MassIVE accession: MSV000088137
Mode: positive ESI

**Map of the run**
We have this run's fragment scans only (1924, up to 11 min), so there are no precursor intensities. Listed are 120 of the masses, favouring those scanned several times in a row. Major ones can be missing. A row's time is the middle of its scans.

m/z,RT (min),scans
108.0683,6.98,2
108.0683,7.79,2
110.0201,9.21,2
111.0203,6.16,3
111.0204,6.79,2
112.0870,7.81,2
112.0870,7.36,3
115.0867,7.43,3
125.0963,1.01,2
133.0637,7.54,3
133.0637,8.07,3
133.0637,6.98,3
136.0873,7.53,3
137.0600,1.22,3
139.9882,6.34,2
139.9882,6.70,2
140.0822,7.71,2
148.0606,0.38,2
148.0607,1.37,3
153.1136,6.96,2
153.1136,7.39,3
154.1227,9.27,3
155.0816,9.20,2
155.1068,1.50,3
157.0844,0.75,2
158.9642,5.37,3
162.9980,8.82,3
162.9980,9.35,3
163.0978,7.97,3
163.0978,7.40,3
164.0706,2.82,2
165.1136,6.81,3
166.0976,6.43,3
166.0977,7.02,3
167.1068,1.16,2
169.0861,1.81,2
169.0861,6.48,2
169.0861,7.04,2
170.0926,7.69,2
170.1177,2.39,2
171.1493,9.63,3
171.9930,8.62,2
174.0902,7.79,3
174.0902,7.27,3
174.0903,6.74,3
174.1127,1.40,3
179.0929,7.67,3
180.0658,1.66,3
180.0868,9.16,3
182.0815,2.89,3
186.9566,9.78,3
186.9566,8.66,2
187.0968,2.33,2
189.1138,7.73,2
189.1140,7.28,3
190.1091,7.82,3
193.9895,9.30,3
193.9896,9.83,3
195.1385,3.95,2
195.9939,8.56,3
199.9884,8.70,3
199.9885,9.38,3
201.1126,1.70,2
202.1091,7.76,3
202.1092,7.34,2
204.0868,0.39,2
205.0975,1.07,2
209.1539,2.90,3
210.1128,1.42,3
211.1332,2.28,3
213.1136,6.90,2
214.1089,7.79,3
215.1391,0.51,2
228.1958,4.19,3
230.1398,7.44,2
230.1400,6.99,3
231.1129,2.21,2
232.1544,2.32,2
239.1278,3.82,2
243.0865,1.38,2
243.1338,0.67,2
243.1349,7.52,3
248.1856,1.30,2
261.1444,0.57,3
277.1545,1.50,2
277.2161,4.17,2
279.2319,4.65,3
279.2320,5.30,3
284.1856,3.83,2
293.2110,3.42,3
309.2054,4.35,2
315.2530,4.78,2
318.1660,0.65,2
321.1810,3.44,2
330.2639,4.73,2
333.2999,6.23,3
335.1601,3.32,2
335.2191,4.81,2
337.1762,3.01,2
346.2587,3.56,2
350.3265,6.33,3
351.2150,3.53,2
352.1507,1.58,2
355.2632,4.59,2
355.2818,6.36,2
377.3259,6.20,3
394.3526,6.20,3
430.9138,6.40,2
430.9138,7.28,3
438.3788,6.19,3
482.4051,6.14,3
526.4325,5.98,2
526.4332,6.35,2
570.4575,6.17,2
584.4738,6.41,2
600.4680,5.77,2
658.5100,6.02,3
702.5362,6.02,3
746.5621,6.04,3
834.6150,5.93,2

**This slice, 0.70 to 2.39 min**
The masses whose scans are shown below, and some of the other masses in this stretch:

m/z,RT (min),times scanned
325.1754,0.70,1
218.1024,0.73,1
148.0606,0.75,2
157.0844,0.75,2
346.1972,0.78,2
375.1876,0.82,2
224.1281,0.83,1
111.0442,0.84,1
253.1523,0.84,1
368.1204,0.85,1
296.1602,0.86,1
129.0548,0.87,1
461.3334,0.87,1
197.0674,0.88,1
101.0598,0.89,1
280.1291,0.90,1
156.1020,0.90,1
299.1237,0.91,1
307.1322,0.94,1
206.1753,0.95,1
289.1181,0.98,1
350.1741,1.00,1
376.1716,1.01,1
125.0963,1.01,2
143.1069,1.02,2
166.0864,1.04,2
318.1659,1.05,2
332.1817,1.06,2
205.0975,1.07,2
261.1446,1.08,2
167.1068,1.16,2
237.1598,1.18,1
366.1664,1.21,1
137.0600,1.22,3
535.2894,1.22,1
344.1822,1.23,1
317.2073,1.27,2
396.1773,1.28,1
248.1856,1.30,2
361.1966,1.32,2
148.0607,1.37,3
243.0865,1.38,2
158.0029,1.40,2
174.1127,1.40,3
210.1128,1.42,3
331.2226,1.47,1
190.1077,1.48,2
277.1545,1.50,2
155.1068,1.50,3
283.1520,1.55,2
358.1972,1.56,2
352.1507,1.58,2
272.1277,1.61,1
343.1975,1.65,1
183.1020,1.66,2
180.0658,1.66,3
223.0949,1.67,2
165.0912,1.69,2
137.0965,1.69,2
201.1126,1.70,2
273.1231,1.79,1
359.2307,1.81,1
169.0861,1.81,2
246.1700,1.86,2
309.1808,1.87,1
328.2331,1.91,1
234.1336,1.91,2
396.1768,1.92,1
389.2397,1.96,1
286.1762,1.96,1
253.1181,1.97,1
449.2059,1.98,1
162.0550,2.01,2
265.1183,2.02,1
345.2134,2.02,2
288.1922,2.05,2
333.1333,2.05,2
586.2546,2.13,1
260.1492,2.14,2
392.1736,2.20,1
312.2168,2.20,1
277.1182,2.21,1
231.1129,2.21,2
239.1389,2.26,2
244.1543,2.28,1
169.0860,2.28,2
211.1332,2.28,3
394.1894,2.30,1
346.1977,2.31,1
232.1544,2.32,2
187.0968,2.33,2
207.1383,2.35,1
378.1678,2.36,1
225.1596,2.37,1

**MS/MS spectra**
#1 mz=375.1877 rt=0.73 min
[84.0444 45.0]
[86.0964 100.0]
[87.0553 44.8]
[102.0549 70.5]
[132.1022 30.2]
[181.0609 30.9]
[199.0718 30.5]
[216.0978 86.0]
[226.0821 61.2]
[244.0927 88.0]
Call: Tentatively Asn-Glu-Ile, CCC(C)C(NC(=O)C(CCC(=O)O)NC(=O)C(N)CC(N)=O)C(=O)O or a related isomer (C15H26N4O7, [M+H]+). Likely class: Polypeptides.
Chance of each structure for C15H26N4O7 [M+H]+: Asn-Glu-Ile, CCC(C)C(NC(=O)C(CCC(=O)O)NC(=O)C(N)CC(N)=O)C(=O)O: 0.34; Asn-Glu-Leu, CC(C)CC(NC(=O)C(CCC(=O)O)NC(=O)C(N)CC(N)=O)C(=O)O: 0.03; something else: 0.63
Fragment ions: 244.0927 C9H14N3O5+; 226.0821 C9H12N3O4+; 216.0978 C8H14N3O4+; 199.0718 C8H11N2O4+; 181.0609 C8H9N2O3+; 132.1022 C6H14NO2+; 102.0549 C4H8NO2+; 87.0553 C3H7N2O+; 86.0964 C5H12N+; 84.0444 C4H6NO+

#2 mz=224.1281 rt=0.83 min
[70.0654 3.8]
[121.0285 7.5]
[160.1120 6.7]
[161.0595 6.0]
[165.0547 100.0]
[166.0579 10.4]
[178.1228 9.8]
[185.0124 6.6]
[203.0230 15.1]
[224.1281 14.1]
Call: Composition C12H18NO3+; not identified further.
Fragment ions: 224.1281 C12H18NO3+ precursor; 178.1228 C11H16NO+; 165.0547 C9H9O3+; 161.0595 C10H9O2+; 160.1120 C11H14N+; 121.0285 C7H5O2+

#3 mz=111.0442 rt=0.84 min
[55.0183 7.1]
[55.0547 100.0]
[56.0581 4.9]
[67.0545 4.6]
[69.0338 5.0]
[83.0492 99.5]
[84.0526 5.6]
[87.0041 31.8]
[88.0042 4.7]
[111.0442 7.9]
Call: Composition C6H7O2+; not identified further.
Fragment ions: 111.0442 C6H7O2+ precursor; 83.0492 C5H7O+; 69.0338 C4H5O+; 67.0545 C5H7+; 55.0547 C4H7+; 55.0183 C3H3O+

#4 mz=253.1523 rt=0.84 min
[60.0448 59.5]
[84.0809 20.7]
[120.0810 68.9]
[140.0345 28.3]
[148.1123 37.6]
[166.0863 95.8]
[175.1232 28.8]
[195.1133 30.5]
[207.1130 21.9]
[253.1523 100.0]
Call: Likely formula C11H22N2O3 ([M+Na]+, ion C11H22N2NaO3+). Likely class: Carboxylic acids and derivatives.
Chance of each structure for C11H22N2O3 [M+Na]+: ValylIsoleucine, CCC(C)C(NC(=O)C(N)C(C)C)C(=O)O: 0.05; Valylleucine, CC(C)CC(NC(=O)C(N)C(C)C)C(=O)O: 0.04; H-Ile-Val-OH, CCC(C)C(N)C(=O)NC(C(=O)O)C(C)C: 0.03; Leucylvaline, CC(C)CC(N)C(=O)NC(C(=O)O)C(C)C: 0.03; something else: 0.85
Fragment ions: 253.1523 C11H22N2NaO3+ precursor; 175.1232 C11H15N2+; 166.0863 C9H12NO2+; 148.1123 C10H14N+; 120.0810 C8H10N+; 84.0809 C5H10N+; 60.0448 C2H6NO+

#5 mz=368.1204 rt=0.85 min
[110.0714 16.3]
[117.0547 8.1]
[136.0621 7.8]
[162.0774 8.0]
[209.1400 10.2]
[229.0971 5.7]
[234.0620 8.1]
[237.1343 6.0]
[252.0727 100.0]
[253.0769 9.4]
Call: Likely formula C14H17N5O7 ([M+H]+, ion C14H18N5O7+). Likely class: Purine nucleosides.
Chance of each structure for C14H17N5O7 [M+H]+: O=C(O)CC(Nc1ncnc2c1ncn2C1CC(O)C(CO)O1)C(=O)O (in silico): 0.21; something else: 0.79
Fragment ions: 252.0727 C9H10N5O4+; 237.1343 C11H17N4O2+; 229.0971 C13H13N2O2+; 162.0774 C7H8N5+; 136.0621 C5H6N5+; 117.0547 C5H9O3+; 110.0714 C5H8N3+

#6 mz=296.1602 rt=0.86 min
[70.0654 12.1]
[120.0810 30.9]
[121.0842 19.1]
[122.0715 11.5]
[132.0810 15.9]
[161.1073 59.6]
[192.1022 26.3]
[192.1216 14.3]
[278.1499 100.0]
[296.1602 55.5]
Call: Likely formula C14H21N3O4 ([M+H]+, ion C14H22N3O4+).
Fragment ions: 296.1602 C14H22N3O4+ precursor; 278.1499 C14H20N3O3+; 192.1022 C11H14NO2+; 161.1073 C10H13N2+; 132.0810 C9H10N+; 122.0715 C6H8N3+; 120.0810 C8H10N+; 70.0654 C4H8N+

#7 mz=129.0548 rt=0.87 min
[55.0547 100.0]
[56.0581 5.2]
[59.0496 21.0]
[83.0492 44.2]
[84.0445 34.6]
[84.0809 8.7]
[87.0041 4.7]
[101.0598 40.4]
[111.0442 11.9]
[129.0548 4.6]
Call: Composition C6H9O3+; not identified further. Likely class: Lactones.
Fragment ions: 129.0548 C6H9O3+ precursor; 111.0442 C6H7O2+; 101.0598 C5H9O2+; 83.0492 C5H7O+; 59.0496 C3H7O+; 55.0547 C4H7+

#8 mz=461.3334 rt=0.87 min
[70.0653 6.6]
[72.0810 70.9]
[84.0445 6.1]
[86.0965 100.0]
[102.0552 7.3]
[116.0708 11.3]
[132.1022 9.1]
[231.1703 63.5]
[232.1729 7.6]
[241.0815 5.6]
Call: Comes out with scan 4, and together they fit one molecule, C11H22N2O3, as [M+Na]+ there and [2M+H]+ here. The ion is then C22H45N4O6+.
Fragment ions: 241.0815 C10H13N2O5+; 231.1703 C11H23N2O3+; 132.1022 C6H14NO2+; 116.0708 C5H10NO2+; 102.0552 C4H8NO2+; 86.0965 C5H12N+; 84.0445 C4H6NO+; 72.0810 C4H10N+; 70.0653 C4H8N+

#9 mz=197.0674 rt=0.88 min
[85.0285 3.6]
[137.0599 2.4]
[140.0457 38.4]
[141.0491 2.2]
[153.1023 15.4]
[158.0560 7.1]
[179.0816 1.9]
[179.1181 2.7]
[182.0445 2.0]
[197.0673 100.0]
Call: Likely formula C7H8N4O3 ([M+H]+, ion C7H9N4O3+). Likely class: Imidazopyrimidines.
Chance of each structure for C7H8N4O3 [M+H]+: 1,7-dimethyluric acid, Cn1c(=O)[nH]c2[nH]c(=O)n(C)c2c1=O: 0.36; 1,3-dimethyluric acid, Cn1c(=O)c2[nH]c(=O)[nH]c2n(C)c1=O: 0.05; 1,9-dimethyluric acid, Cn1c(=O)[nH]c2c([nH]c(=O)n2C)c1=O: 0.04; something else: 0.55
Fragment ions: 197.0673 C7H9N4O3+ precursor; 158.0560 C5H8N3O3+; 140.0457 C5H6N3O2+; 85.0285 C4H5O2+

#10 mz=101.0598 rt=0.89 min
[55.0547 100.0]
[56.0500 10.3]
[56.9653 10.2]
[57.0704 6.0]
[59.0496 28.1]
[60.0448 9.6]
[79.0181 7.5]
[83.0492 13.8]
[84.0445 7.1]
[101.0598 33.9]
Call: Composition C5H9O2+; not identified further. Possibly formed in the source.
Fragment ions: 101.0598 C5H9O2+ precursor; 83.0492 C5H7O+; 59.0496 C3H7O+; 57.0704 C4H9+; 55.0547 C4H7+

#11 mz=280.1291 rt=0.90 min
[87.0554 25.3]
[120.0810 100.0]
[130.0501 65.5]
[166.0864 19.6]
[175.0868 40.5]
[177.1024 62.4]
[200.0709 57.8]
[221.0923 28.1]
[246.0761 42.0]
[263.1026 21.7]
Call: Level 3: C13H17N3O4 | [M+H]+ | asparaginyl-phenylalanine or isomer | NC(=O)CC(N)C(=O)NC(Cc1ccccc1)C(=O)O. Belongs to Organic acids and derivatives / Carboxylic acids and derivatives.
Fragment ions: 263.1026 C13H15N2O4+; 221.0923 C11H13N2O3+; 200.0709 C12H10NO2+; 177.1024 C10H13N2O+; 175.0868 C10H11N2O+; 166.0864 C9H12NO2+; 120.0810 C8H10N+; 87.0554 C3H7N2O+

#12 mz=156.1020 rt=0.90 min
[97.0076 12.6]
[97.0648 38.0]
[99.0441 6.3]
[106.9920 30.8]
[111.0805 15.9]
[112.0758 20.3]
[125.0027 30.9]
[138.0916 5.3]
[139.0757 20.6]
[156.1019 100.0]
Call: Composition C8H14NO2+; not identified further.
Fragment ions: 156.1019 C8H14NO2+ precursor; 139.0757 C8H11O2+; 138.0916 C8H12NO+; 112.0758 C6H10NO+; 111.0805 C7H11O+; 99.0441 C5H7O2+; 97.0648 C6H9O+

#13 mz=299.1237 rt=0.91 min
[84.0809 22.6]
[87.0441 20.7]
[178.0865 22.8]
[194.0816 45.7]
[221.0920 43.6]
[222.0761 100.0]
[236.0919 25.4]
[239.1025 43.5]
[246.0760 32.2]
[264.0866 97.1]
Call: Ion formula probably C13H19N2O6+.
Chance of each structure for C13H15NO6 [M+NH4]+: O=C(O)CCc1cc(O)c2n(c1=O)C(C(=O)O)CCC2: 0.16; something else: 0.84
Fragment ions: 264.0866 C13H14NO5+; 246.0760 C13H12NO4+; 239.1025 C11H15N2O4+; 236.0919 C12H14NO4+; 222.0761 C11H12NO4+; 221.0920 C11H13N2O3+; 194.0816 C10H12NO3+; 178.0865 C10H12NO2+; 87.0441 C4H7O2+; 84.0809 C5H10N+

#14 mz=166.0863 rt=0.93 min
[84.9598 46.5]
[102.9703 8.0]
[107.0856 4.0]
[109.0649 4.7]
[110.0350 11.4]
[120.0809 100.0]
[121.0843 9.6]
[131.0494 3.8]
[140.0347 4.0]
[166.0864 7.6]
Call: Composition C9H12NO2+; not identified further. Possibly formed in the source.
Fragment ions: 166.0864 C9H12NO2+ precursor; 120.0809 C8H10N+; 109.0649 C7H9O+; 107.0856 C8H11+

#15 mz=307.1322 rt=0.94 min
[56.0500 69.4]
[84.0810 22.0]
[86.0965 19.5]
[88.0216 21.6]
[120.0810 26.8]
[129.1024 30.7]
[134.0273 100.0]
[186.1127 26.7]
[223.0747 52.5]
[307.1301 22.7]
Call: C12H22N2O5S, [M+H]+: CCCCC(=O)NC(CCSCC(N)C(=O)O)C(=O)O or an isomer (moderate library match).
Fragment ions: 307.1301 C12H23N2O5S+ precursor; 223.0747 C7H15N2O4S+; 186.1127 C9H16NO3+; 134.0273 C4H8NO2S+; 129.1024 C6H13N2O+; 120.0810 C8H10N+; 88.0216 C3H6NS+; 86.0965 C5H12N+; 84.0810 C5H10N+; 56.0500 C3H6N+

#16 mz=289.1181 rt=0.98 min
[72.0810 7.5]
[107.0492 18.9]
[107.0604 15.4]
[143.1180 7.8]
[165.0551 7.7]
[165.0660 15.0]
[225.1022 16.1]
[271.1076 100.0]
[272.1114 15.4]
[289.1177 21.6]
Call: Likely formula C15H16N2O4 ([M+H]+, ion C15H17N2O4+). Likely class: Carboxylic acids and derivatives.
Fragment ions: 289.1177 C15H17N2O4+ precursor; 271.1076 C15H15N2O3+; 225.1022 C14H13N2O+; 165.0660 C8H9N2O2+; 165.0551 C9H9O3+; 107.0604 C6H7N2+; 107.0492 C7H7O+; 72.0810 C4H10N+

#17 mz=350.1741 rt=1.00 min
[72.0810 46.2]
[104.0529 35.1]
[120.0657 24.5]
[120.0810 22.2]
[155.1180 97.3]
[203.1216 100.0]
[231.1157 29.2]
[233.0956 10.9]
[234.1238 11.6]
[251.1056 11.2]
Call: Likely formula C14H27N3O5S ([M+H]+, ion C14H28N3O5S+).
Chance of each structure for C14H27N3O5S [M+H]+: Val-Met-Thr, CSCCC(NC(=O)C(N)C(C)C)C(=O)NC(C(=O)O)C(C)O: 0.16; something else: 0.84
Fragment ions: 251.1056 C9H19N2O4S+; 234.1238 C12H16N3O2+; 233.0956 C9H17N2O3S+; 231.1157 C10H19N2O2S+; 203.1216 C9H19N2OS+; 155.1180 C8H15N2O+; 120.0810 C8H10N+; 120.0657 C4H10NO3+; 104.0529 C4H10NS+; 72.0810 C4H10N+

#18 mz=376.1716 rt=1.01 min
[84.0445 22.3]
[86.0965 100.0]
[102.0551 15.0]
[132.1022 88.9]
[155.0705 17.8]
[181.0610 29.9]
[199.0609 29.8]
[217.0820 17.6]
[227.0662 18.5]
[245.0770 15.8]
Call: Likely formula C15H25N3O8 ([M+H]+, ion C15H26N3O8+). Likely class: Polypeptides.
Fragment ions: 245.0770 C9H13N2O6+; 227.0662 C9H11N2O5+; 217.0820 C8H13N2O5+; 199.0609 C9H11O5+; 181.0610 C8H9N2O3+; 155.0705 C8H11O3+; 132.1022 C6H14NO2+; 102.0551 C4H8NO2+; 86.0965 C5H12N+; 84.0445 C4H6NO+

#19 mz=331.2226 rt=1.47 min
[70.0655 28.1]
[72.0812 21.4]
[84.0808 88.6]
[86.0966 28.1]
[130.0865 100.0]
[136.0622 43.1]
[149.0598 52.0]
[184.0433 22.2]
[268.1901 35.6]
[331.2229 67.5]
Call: Ion formula probably C16H31N2O5+.
Fragment ions: 331.2229 C16H31N2O5+ precursor; 268.1901 C15H26NO3+; 149.0598 C9H9O2+; 130.0865 C6H12NO2+; 86.0966 C5H12N+; 84.0808 C5H10N+; 72.0812 C4H10N+; 70.0655 C4H8N+

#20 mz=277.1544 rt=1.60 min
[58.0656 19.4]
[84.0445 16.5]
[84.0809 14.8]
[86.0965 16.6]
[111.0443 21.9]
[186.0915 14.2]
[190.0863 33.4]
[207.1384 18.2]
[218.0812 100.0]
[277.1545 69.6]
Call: Ion formula probably C15H21N2O3+.
Fragment ions: 277.1545 C15H21N2O3+ precursor; 218.0812 C12H12NO3+; 207.1384 C13H19O2+; 190.0863 C11H12NO2+; 186.0915 C12H12NO+; 111.0443 C6H7O2+; 86.0965 C5H12N+; 84.0809 C5H10N+; 84.0445 C4H6NO+; 58.0656 C3H8N+

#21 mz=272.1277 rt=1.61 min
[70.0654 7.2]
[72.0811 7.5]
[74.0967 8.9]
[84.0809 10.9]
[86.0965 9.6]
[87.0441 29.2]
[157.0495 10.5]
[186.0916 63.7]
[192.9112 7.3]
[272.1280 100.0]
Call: Ion formula probably C16H18NO3+.
Fragment ions: 272.1280 C16H18NO3+ precursor; 186.0916 C12H12NO+; 87.0441 C4H7O2+; 86.0965 C5H12N+; 84.0809 C5H10N+; 74.0967 C4H12N+; 72.0811 C4H10N+; 70.0654 C4H8N+

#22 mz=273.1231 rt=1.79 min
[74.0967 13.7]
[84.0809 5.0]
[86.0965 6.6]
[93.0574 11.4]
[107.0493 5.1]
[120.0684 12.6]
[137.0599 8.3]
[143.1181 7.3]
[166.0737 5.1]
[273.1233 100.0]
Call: Composition C15H17N2O3+; not identified further.
Fragment ions: 273.1233 C15H17N2O3+ precursor; 166.0737 C8H10N2O2+•; 137.0599 C8H9O2+; 120.0684 C7H8N2+•; 107.0493 C7H7O+; 93.0574 C6H7N+•; 86.0965 C5H12N+; 84.0809 C5H10N+

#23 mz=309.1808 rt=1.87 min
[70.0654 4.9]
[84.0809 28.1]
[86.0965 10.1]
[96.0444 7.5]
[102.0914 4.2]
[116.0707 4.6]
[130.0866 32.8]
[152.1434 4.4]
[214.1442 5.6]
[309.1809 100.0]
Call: Ion formula probably C16H25N2O4+.
Fragment ions: 309.1809 C16H25N2O4+ precursor; 214.1442 C11H20NO3+; 152.1434 C10H18N+; 130.0866 C6H12NO2+; 116.0707 C5H10NO2+; 102.0914 C5H12NO+; 96.0444 C5H6NO+; 86.0965 C5H12N+; 84.0809 C5H10N+; 70.0654 C4H8N+

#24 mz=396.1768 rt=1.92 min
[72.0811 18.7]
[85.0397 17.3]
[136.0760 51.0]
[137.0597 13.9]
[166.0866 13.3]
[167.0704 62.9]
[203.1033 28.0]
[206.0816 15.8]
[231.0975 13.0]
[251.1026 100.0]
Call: Tentatively Asp-Tyr-Val, CC(C)C(NC(=O)C(Cc1ccc(O)cc1)NC(=O)C(N)CC(=O)O)C(=O)O or a related isomer (C18H25N3O7, [M+H]+).
Chance of each structure for C18H25N3O7 [M+H]+: Asp-Tyr-Val, CC(C)C(NC(=O)C(Cc1ccc(O)cc1)NC(=O)C(N)CC(=O)O)C(=O)O: 0.39; something else: 0.61
Fragment ions: 251.1026 C12H15N2O4+; 231.0975 C9H15N2O5+; 206.0816 C11H12NO3+; 203.1033 C8H15N2O4+; 167.0704 C9H11O3+; 166.0866 C9H12NO2+; 137.0597 C8H9O2+; 136.0760 C8H10NO+; 85.0397 C3H5N2O+; 72.0811 C4H10N+

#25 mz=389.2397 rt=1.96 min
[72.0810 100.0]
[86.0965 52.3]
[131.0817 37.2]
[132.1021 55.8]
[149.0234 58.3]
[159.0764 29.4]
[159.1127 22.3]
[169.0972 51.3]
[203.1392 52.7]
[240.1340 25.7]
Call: Likely formula C17H32N4O6 ([M+H]+, ion C17H33N4O6+). Likely class: Polypeptides.
Fragment ions: 240.1340 C11H18N3O3+; 203.1392 C9H19N2O3+; 169.0972 C8H13N2O2+; 159.1127 C7H15N2O2+; 159.0764 C6H11N2O3+; 149.0234 C8H5O3+; 132.1021 C6H14NO2+; 131.0817 C5H11N2O2+; 86.0965 C5H12N+; 72.0810 C4H10N+

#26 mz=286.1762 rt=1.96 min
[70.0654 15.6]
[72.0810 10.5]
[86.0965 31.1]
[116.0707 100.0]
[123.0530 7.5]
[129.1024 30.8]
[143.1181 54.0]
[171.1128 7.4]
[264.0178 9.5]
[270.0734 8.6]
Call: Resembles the [M+H]+ spectrum of Leucylproline (CC(C)CC(N)C(=O)N1CCCC1C(=O)O, m/z 229.1547); the precursor differs by +C2H3NO. Ion C13H24N3O4+, neutral C13H23N3O4. Treat the relationship as a lead only.
Fragment ions: 143.1181 C7H15N2O+; 129.1024 C6H13N2O+; 116.0707 C5H10NO2+; 86.0965 C5H12N+; 72.0810 C4H10N+; 70.0654 C4H8N+

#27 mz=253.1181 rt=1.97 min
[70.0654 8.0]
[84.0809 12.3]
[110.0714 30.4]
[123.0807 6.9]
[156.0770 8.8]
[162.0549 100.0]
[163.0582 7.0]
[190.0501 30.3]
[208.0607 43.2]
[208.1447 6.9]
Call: Composition C12H17N2O4+; not identified further.
Fragment ions: 208.0607 C10H10NO4+; 190.0501 C10H8NO3+; 162.0549 C9H8NO2+; 123.0807 C8H11O+; 84.0809 C5H10N+; 70.0654 C4H8N+

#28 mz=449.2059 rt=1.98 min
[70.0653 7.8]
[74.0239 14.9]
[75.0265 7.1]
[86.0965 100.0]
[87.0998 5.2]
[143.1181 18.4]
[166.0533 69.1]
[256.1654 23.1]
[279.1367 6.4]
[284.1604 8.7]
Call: Likely formula C18H32N4O7S ([M+H]+, ion C18H33N4O7S+). Likely class: Polypeptides.
Chance of each structure for C18H32N4O7S [M+H]+: CC(=O)NC(C)C(=O)NCC(=O)NC(CC(C)C)C(=O)NC(CCS(C)=O)C(=O)O (in silico): 0.06; CCC(C)C(NC(=O)CNC(=O)C(C)NC(C)=O)C(=O)NC(CCS(C)=O)C(=O)O (in silico): 0.04; something else: 0.90
Fragment ions: 284.1604 C13H22N3O4+; 279.1367 C11H23N2O4S+; 256.1654 C12H22N3O3+; 166.0533 C5H12NO3S+; 143.1181 C7H15N2O+; 86.0965 C5H12N+; 74.0239 C2H4NO2+; 70.0653 C4H8N+

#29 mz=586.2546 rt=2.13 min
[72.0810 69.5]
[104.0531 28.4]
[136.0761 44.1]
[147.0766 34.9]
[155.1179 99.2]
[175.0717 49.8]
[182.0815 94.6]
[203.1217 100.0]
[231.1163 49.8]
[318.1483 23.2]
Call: Small ions: 155.1179 C8H15N2O+, 147.0766 C5H11N2O3+, 136.0761 C8H10NO+, 72.0810 C4H10N+. Often a marker: 136.0761 (tyrosine immonium); isomers are possible. Ranked ion formulas (unconfirmed): C25H40N5O9S+, score 0.43.

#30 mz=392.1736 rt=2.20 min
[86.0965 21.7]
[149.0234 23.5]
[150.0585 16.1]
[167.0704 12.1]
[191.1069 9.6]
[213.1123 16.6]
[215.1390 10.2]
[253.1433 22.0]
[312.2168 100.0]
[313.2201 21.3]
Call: Mass differences fit SO3 to 312.2168. Ranked ion formulas (unconfirmed): C17H30NO7S+, score 0.60. Assuming C17H30NO7S+: fragment formulas: 312.2168 C17H30NO4+, 253.1433 C14H21O4+, 213.1123 C11H17O4+, 191.1069 C12H15O2+, 167.0704 C9H11O3+, 150.0585 C5H12NO2S+, 149.0234 C8H5O3+, 86.0965 C5H12N+.

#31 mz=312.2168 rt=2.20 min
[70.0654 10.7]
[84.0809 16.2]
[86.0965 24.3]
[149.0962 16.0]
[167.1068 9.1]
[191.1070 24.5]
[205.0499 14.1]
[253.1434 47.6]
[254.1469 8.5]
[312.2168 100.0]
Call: Likely formula C17H30NO4 ([M]+, ion C17H30NO4+).
Chance of each structure for C17H30NO4 [M]+: C[N+](C)(C)CCOC(=O)CC1CCC(=O)C1CC=CCCO (in silico): 0.11; something else: 0.89
Fragment ions: 312.2168 C17H30NO4+ precursor; 253.1434 C14H21O4+; 167.1068 C10H15O2+; 149.0962 C10H13O+; 86.0965 C5H12N+; 84.0809 C5H10N+; 70.0654 C4H8N+

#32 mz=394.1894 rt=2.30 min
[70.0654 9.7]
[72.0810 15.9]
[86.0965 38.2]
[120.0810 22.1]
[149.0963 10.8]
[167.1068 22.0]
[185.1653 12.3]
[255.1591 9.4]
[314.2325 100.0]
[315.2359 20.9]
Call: Mass differences fit SO3 to 314.2325. Small ions: 149.0963 C10H13O+, 120.0810 C8H10N+, 86.0965 C5H12N+, 72.0810 C4H10N+, 70.0654 C4H8N+. Often a marker: 120.0810 (phenylalanine immonium), 86.0965 (leucine or isoleucine immonium); isomers are possible. Ranked ion formulas (unconfirmed): C17H32NO7S+, score 0.17.

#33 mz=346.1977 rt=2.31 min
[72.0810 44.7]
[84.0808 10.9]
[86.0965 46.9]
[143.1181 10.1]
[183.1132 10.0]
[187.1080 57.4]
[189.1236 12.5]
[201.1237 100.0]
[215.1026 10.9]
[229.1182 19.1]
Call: Tentatively Leu-Asp-Val, CC(C)CC(N)C(=O)NC(CC(=O)O)C(=O)NC(C(=O)O)C(C)C or a related isomer (C15H27N3O6, [M+H]+).
Fragment ions: 229.1182 C10H17N2O4+; 215.1026 C9H15N2O4+; 201.1237 C9H17N2O3+; 189.1236 C8H17N2O3+; 187.1080 C8H15N2O3+; 183.1132 C9H15N2O2+; 143.1181 C7H15N2O+; 86.0965 C5H12N+; 84.0808 C5H10N+; 72.0810 C4H10N+

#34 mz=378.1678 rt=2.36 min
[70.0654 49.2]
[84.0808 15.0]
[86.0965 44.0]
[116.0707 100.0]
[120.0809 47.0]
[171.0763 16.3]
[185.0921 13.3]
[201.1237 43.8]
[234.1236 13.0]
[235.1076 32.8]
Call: Tentatively Asp-Phe-Pro, NC(CC(=O)O)C(=O)NC(Cc1ccccc1)C(=O)N1CCCC1C(=O)O or a related isomer (C18H23N3O6, [M+H]+).
Fragment ions: 235.1076 C12H15N2O3+; 234.1236 C12H16N3O2+; 201.1237 C9H17N2O3+; 185.0921 C8H13N2O3+; 171.0763 C7H11N2O3+; 120.0809 C8H10N+; 116.0707 C5H10NO2+; 86.0965 C5H12N+; 84.0808 C5H10N+; 70.0654 C4H8N+

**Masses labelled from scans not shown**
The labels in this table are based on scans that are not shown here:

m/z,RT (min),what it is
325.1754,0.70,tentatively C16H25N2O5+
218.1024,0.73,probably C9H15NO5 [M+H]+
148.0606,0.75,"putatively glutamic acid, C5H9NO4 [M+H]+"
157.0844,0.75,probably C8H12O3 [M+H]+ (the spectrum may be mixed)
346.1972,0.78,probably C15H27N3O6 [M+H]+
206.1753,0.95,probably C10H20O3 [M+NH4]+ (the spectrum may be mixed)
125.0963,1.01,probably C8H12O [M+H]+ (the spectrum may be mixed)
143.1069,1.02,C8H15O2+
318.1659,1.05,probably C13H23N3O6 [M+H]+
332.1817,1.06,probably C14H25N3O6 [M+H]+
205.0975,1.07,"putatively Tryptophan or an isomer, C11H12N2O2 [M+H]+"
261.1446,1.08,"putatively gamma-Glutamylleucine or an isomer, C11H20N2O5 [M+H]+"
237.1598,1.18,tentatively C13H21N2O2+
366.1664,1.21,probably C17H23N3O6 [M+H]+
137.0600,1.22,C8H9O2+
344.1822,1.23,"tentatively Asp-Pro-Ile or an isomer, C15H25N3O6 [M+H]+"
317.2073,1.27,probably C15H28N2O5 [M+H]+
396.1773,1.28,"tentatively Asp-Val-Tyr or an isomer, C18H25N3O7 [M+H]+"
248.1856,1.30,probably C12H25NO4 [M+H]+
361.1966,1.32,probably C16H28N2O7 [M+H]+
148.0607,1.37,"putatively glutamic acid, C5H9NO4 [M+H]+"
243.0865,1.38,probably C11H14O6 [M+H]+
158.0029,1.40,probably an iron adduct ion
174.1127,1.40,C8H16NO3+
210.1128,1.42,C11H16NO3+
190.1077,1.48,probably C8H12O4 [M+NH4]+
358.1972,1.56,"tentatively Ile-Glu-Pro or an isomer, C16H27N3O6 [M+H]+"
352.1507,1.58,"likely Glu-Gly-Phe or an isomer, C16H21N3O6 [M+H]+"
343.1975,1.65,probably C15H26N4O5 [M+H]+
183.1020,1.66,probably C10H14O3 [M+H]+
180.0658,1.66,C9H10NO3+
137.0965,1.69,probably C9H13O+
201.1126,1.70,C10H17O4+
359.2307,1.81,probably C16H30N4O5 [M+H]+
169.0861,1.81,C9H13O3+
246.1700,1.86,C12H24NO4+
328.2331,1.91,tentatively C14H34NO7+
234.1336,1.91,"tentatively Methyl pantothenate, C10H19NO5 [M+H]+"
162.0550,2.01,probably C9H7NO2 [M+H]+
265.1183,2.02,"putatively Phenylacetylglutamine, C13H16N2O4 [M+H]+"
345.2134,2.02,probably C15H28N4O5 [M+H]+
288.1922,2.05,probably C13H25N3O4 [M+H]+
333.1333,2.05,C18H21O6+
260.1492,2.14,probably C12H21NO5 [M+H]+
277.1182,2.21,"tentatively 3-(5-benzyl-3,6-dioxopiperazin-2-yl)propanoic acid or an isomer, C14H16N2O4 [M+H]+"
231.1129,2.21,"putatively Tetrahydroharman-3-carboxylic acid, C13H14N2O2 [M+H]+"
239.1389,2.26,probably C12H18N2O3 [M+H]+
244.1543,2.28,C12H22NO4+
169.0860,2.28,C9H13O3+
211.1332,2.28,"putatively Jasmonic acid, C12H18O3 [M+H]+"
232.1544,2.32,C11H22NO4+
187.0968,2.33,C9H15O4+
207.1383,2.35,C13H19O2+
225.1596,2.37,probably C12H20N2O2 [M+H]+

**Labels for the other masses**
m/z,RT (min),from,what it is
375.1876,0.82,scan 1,"tentatively Asn-Glu-Ile or an isomer, C15H26N4O7 [M+H]+"
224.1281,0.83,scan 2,C12H18NO3+
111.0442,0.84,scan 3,C6H7O2+
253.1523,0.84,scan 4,probably C11H22N2O3 [M+Na]+
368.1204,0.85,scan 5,probably C14H17N5O7 [M+H]+
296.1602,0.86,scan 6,probably C14H21N3O4 [M+H]+
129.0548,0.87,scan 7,C6H9O3+
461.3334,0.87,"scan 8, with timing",probably [2M+H]+ of the molecule that gives 253.1523 (C11H22N2O3)
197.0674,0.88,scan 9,probably C7H8N4O3 [M+H]+
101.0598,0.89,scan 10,C5H9O2+
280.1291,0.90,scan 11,"tentatively asparaginyl-phenylalanine or an isomer, C13H17N3O4 [M+H]+"
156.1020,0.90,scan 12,C8H14NO2+
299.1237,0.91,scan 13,tentatively C13H19N2O6+
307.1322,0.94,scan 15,"tentatively CCCCC(=O)NC(CCSCC(N)C(=O)O)C(=O)O or an isomer, C12H22N2O5S [M+H]+"
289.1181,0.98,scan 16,probably C15H16N2O4 [M+H]+
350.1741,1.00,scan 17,probably C14H27N3O5S [M+H]+
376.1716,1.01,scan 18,probably C15H25N3O8 [M+H]+
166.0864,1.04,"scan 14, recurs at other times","C9H12NO2+ (perhaps background, or a peak's tail)"
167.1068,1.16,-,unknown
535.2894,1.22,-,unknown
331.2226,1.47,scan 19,tentatively C16H31N2O5+
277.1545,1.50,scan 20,tentatively C15H21N2O3+
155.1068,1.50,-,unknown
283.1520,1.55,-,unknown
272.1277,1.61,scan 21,tentatively C16H18NO3+
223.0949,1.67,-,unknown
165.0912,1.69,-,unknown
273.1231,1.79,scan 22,C15H17N2O3+
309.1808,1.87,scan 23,tentatively C16H25N2O4+
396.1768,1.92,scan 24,"tentatively Asp-Tyr-Val or an isomer, C18H25N3O7 [M+H]+"
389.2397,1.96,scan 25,probably C17H32N4O6 [M+H]+
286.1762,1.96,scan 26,probably C13H23N3O4 [M+H]+
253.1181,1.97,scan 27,C12H17N2O4+
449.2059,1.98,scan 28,probably C18H32N4O7S [M+H]+
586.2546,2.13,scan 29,unknown
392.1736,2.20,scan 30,unknown
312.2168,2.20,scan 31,probably C17H30NO4 [M]+
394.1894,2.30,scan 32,unknown
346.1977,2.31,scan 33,"tentatively Leu-Asp-Val or an isomer, C15H27N3O6 [M+H]+"
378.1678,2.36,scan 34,"tentatively Asp-Phe-Pro or an isomer, C18H23N3O6 [M+H]+"

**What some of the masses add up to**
- At 0.84 min, 2 masses probably come from one molecule, C11H22N2O3: 253.1523 [M+Na]+ and 461.3334 [2M+H]+.